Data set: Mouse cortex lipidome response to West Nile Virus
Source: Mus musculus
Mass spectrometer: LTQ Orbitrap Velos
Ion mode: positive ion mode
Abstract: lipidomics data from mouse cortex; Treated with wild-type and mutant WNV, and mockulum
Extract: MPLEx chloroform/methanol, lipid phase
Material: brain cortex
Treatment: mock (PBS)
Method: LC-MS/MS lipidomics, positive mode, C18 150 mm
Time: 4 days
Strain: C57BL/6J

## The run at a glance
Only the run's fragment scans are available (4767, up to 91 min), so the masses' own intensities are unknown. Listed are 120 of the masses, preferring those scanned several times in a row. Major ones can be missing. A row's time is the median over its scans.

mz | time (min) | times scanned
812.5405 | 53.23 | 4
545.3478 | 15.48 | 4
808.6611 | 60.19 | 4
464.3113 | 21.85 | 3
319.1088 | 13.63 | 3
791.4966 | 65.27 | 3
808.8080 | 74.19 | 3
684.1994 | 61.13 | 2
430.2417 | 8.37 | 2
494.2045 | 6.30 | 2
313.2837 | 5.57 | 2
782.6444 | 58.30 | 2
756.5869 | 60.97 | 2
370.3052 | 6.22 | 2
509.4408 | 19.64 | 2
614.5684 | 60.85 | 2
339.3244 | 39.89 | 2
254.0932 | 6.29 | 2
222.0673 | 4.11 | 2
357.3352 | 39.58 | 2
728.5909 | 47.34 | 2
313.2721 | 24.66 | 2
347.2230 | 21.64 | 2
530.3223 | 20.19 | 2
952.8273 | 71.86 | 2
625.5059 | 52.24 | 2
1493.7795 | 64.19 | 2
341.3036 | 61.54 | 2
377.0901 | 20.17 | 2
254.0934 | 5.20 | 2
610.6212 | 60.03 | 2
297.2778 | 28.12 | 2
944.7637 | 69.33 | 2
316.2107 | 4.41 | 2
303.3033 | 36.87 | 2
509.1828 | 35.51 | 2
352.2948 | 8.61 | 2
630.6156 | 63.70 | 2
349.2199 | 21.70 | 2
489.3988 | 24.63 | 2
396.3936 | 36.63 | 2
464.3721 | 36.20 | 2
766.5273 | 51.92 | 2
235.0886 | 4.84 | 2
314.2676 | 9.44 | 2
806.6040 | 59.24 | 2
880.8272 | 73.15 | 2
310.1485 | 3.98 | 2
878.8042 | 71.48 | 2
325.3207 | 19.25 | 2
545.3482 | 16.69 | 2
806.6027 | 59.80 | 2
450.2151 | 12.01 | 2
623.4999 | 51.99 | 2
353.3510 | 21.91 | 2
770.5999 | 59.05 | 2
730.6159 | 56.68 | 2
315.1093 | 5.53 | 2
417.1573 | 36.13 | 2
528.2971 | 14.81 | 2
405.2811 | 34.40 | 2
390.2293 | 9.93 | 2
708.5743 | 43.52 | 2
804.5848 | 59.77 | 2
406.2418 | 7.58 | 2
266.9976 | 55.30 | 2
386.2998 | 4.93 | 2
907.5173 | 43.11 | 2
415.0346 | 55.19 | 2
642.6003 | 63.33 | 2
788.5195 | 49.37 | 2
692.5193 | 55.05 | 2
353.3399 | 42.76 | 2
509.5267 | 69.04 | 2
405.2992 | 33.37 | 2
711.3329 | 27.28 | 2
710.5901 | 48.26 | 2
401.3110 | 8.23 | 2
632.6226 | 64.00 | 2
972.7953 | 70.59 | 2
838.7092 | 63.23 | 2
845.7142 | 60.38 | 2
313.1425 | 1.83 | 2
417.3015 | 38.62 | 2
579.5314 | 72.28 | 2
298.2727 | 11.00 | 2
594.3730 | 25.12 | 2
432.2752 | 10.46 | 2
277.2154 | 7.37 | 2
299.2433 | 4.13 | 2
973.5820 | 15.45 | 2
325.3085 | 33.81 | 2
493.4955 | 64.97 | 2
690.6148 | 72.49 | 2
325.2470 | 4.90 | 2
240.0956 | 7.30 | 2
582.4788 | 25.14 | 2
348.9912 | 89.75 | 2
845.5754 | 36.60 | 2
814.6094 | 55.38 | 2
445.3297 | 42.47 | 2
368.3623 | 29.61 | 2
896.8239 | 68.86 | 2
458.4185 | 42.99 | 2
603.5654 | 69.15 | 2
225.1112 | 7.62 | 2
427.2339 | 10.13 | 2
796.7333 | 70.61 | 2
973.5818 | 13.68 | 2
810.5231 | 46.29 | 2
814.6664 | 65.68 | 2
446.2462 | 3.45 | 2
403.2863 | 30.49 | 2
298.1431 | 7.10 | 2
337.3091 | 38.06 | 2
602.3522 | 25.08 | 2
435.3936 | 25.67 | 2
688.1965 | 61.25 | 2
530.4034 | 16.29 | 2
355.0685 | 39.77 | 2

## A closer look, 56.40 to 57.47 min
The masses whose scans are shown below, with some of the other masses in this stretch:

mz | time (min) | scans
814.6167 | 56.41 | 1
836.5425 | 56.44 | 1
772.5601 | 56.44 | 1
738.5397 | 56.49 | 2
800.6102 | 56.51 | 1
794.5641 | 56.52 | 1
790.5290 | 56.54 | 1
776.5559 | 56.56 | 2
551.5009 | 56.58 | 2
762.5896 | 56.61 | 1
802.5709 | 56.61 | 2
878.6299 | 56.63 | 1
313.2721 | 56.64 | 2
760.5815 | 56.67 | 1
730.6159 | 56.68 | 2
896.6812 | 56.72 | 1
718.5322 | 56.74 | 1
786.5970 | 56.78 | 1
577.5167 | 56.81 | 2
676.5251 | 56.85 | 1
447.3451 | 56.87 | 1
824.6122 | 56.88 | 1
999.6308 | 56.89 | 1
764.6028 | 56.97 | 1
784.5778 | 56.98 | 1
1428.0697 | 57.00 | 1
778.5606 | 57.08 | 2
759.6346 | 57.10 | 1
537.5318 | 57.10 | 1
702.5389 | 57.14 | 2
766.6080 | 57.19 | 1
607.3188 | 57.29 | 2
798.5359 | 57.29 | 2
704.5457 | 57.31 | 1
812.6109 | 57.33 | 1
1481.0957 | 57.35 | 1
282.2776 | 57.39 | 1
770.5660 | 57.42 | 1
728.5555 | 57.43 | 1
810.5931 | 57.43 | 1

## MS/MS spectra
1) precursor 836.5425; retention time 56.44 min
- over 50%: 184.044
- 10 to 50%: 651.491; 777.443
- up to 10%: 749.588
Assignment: A weak lead: PS 40:6, C46H78NO10P, [M+H]+. A better scan would help confirm this.
Fragment ions: m/z 651.491 C42H68O3P+ | m/z 184.044 C4H10NO7+

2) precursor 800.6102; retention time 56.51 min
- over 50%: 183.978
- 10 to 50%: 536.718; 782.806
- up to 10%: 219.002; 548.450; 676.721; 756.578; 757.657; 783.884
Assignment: Composition C45H87NO8P+; not identified further. A better scan would help confirm this.

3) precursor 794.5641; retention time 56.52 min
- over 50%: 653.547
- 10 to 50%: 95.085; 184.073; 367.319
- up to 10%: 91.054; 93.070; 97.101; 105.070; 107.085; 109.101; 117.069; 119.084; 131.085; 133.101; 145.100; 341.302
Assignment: Composition C45H81NO8P+; not identified further.

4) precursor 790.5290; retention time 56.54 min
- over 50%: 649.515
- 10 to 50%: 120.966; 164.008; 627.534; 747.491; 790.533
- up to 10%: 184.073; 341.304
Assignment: Ion C43H78NNaO8P+, likely [M+Na]+ of C43H78NO8P; structure open. Likely class: Glycerophospholipids.
Fragment ions: m/z 790.533 precursor | m/z 747.491 C41H73NaO8P+ (loss of C2H5N) | m/z 649.515 C41H70NaO4+ | m/z 341.304 C21H41O3+ | m/z 164.008 C2H8NNaO4P+

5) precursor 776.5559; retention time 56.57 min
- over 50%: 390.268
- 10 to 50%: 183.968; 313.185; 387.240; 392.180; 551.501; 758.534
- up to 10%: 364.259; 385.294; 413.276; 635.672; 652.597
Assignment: Best ion formula, uncertain: C45H79NO7P+. Likely class: Glycerophospholipids. A better scan would help confirm this.
Fragment ions: m/z 551.501 C35H67O4+ | m/z 387.240 C23H33NO4+• | m/z 364.259 C18H39NO4P+

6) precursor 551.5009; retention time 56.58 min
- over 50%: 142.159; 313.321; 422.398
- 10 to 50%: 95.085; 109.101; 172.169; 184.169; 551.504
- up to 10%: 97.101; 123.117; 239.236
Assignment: Best ion formula, uncertain: C35H67O4+. A better scan would help confirm this. Some main peaks are unassigned, so the spectrum may be mixed.

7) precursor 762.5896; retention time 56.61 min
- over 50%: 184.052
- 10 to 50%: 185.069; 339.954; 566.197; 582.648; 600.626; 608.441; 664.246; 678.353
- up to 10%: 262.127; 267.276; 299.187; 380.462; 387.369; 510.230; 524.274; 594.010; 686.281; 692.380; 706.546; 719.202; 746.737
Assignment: Best ion formula, uncertain: C42H83NO8P+. The selected precursor is its M+2 isotope peak.

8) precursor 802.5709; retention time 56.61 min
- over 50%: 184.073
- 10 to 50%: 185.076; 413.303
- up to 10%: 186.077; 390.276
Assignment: Best ion formula, uncertain: C47H81NO7P+. This spectrum alone may not be enough to confirm it.
Fragment ions: m/z 390.276 C20H41NO4P+ | m/z 184.073 C5H15NO4P+

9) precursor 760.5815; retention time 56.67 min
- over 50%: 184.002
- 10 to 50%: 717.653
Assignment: Composition C42H83NO8P+; not identified further.

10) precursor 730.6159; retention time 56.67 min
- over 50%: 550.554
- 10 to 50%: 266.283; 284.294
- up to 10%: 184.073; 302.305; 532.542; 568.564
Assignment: Likely the lipid HexCer 36:0;O2 (C42H83NO8, [M+H]+).
Fragment ions: m/z 568.564 C36H74NO3+ | m/z 550.554 C36H72NO2+ | m/z 532.542 C36H70NO+ | m/z 302.305 C18H40NO2+ | m/z 284.294 C18H38NO+ | m/z 266.283 C18H36N+

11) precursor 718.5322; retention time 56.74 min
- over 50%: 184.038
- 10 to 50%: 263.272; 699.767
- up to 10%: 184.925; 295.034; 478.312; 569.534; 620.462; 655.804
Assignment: Best ion formula, uncertain: C39H77NO8P+. A better scan would help confirm this.

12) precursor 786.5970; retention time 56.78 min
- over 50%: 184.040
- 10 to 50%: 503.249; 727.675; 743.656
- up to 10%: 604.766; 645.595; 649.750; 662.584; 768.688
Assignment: Best ion formula, uncertain: C44H85NO8P+.

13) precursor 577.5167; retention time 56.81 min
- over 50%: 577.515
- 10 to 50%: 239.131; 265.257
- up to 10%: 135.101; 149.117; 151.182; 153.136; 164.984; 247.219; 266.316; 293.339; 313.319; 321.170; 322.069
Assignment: Best ion formula, uncertain: C37H69O4+. A better scan would help confirm this.

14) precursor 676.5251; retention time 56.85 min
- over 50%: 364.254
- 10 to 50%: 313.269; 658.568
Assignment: Best ion formula, uncertain: C37H75NO7P+. Likely class: Glycerophospholipids. A better scan would help confirm this.

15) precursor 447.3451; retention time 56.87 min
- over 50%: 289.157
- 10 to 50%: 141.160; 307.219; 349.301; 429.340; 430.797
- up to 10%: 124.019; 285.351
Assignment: Best ion formula, uncertain: C28H47O4+. A better scan would help confirm this. Some main peaks are unassigned, so the spectrum may be mixed.

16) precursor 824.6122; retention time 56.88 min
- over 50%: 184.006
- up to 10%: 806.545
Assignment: Best ion formula, uncertain: C47H87NO8P+. A better scan would help confirm this.

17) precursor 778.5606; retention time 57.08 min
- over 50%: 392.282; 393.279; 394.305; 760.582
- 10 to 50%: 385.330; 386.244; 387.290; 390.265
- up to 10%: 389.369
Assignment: Best ion formula, uncertain: C45H79NO7P+. The selected precursor is its M+2 isotope peak.

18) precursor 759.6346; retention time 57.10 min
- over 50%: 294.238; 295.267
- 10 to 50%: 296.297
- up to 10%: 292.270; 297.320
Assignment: Best ion formula, uncertain: C43H88N2O6P+. A better scan would help confirm this.

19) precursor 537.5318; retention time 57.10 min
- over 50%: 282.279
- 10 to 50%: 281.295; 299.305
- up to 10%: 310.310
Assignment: Tentatively N-[2-(hexadecanoylamino)ethyl]hexadecanamide, CCCCCCCCCCCCCCCC(=O)NCCNC(=O)CCCCCCCCCCCCCCC or a related isomer (C34H68N2O2, [M+H]+). Likely class: Fatty Acyls.
Fragment ions: m/z 310.310 C20H40NO+ | m/z 299.305 C18H39N2O+ | m/z 282.279 C18H36NO+ | m/z 281.295 C18H37N2+

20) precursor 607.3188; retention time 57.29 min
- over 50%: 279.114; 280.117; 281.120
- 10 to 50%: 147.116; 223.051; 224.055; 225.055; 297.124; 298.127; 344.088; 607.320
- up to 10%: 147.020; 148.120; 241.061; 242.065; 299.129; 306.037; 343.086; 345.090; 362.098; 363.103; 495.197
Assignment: Best ion formula, uncertain: C33H51O6P2+. The selected precursor is its M+2 isotope peak.

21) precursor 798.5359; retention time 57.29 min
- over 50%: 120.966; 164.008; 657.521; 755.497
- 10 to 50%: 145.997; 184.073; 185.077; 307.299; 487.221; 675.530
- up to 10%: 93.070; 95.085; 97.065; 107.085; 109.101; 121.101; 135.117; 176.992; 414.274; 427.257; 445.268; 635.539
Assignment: Composition C45H78NNaO7P+; not identified further. Likely class: Glycerophospholipids.
Fragment ions: m/z 755.497 C43H73NaO7P+ (loss of C2H5N) | m/z 487.221 C25H37NaO6P+ | m/z 445.268 C21H43NaO6P+ | m/z 427.257 C21H41NaO5P+ | m/z 414.274 C20H42NNaO4P+ | m/z 307.299 C21H39O+ | m/z 176.992 C3H7NaO5P+ | m/z 164.008 C2H8NNaO4P+ | m/z 145.997 C2H6NNaO3P+ | m/z 135.117 C10H15+ | m/z 121.101 C9H13+ | m/z 109.101 C8H13+ | m/z 107.085 C8H11+ | m/z 97.065 C6H9O+ | m/z 95.085 C7H11+ | m/z 93.070 C7H9+

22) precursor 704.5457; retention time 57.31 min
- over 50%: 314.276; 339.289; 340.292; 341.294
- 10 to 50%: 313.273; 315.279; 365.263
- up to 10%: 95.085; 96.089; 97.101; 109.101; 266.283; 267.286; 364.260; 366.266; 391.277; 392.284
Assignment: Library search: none. Formula: undetermined. Small ions: 109.101 C8H13+, 95.085 C7H11+.

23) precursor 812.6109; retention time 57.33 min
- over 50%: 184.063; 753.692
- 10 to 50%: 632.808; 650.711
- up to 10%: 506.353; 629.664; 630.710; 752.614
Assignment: Best ion formula, uncertain: C46H87NO8P+. A better scan would help confirm this. Some main peaks are unassigned, so the spectrum may be mixed.

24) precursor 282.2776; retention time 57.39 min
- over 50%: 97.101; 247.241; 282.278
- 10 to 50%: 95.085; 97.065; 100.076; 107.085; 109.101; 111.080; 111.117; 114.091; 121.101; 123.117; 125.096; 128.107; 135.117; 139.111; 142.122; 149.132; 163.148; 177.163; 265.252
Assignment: A weak lead: FA 18:1 amide, C18H35NO, [M+H]+.
Fragment ions: m/z 282.278 precursor | m/z 265.252 C18H33O+ (loss of NH3) | m/z 247.241 C18H31+ (loss of H2O + NH3) | m/z 149.132 C11H17+ | m/z 142.122 C8H16NO+ | m/z 139.111 C9H15O+ | m/z 135.117 C10H15+ | m/z 128.107 C7H14NO+ | m/z 125.096 C8H13O+ | m/z 123.117 C9H15+ | m/z 121.101 C9H13+ | m/z 114.091 C6H12NO+ | m/z 111.117 C8H15+ | m/z 111.080 C7H11O+ | m/z 109.101 C8H13+ | m/z 107.085 C8H11+ | m/z 100.076 C5H10NO+ | m/z 97.101 C7H13+ | m/z 97.065 C6H9O+ | m/z 95.085 C7H11+

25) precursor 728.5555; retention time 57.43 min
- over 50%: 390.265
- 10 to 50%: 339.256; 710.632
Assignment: Best ion formula, uncertain: C41H79NO7P+. A better scan would help confirm this.

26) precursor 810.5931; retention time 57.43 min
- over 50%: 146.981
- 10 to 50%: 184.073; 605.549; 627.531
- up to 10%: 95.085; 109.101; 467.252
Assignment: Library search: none. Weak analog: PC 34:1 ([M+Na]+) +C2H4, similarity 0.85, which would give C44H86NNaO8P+. Formula: undetermined. Small ions: 109.101 C8H13+, 95.085 C7H11+.

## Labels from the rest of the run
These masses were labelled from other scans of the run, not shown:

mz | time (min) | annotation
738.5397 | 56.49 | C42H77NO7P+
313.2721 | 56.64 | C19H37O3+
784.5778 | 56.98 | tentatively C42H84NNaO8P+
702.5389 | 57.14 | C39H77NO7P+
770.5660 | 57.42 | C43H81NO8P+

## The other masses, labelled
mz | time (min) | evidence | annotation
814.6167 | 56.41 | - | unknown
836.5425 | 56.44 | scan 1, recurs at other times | tentatively PS 40:6, C46H78NO10P [M+H]+ (perhaps background, or a peak's tail)
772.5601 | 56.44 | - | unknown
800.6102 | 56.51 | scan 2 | probably C45H87NO8P+
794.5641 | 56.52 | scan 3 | probably C45H81NO8P+
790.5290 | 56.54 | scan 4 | probably C43H78NO8P [M+Na]+
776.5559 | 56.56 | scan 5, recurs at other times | tentatively C45H79NO7P+ (perhaps background, or a peak's tail)
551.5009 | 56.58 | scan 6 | tentatively C35H67O4+ (the spectrum may be mixed)
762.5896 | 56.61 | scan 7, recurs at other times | perhaps an isotope peak of C42H83NO8P+ (perhaps background, or a peak's tail)
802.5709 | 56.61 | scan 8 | tentatively C47H81NO7P+
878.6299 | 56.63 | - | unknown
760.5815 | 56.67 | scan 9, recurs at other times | probably C42H83NO8P+ (perhaps background, or a peak's tail)
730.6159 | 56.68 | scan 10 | likely HexCer 36:0;O2, C42H83NO8 [M+H]+
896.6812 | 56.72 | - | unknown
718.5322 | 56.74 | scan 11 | tentatively C39H77NO8P+
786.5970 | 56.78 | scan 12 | tentatively C44H85NO8P+
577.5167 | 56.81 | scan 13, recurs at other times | tentatively C37H69O4+ (perhaps background, or a peak's tail)
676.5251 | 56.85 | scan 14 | tentatively C37H75NO7P+
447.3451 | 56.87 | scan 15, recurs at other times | tentatively C28H47O4+ (the spectrum may be mixed) (perhaps background, or a peak's tail)
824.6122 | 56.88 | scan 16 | tentatively C47H87NO8P+
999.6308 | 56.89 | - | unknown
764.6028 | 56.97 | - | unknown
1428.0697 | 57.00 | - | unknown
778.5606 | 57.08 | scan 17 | perhaps an isotope peak of C45H79NO7P+
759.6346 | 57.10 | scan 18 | tentatively C43H88N2O6P+
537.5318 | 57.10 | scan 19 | tentatively N-[2-(hexadecanoylamino)ethyl]hexadecanamide or an isomer, C34H68N2O2 [M+H]+, usually a lab contaminant
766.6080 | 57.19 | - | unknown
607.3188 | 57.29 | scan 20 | perhaps an isotope peak of C33H51O6P2+
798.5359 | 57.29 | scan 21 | C45H78NNaO7P+
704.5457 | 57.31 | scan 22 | unknown
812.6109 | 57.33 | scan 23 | tentatively C46H87NO8P+ (the spectrum may be mixed)
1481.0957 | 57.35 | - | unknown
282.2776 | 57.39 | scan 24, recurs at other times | tentatively FA 18:1 amide, C18H35NO [M+H]+, usually a lab contaminant (perhaps background, or a peak's tail)
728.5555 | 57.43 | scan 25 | tentatively C41H79NO7P+
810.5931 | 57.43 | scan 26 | unknown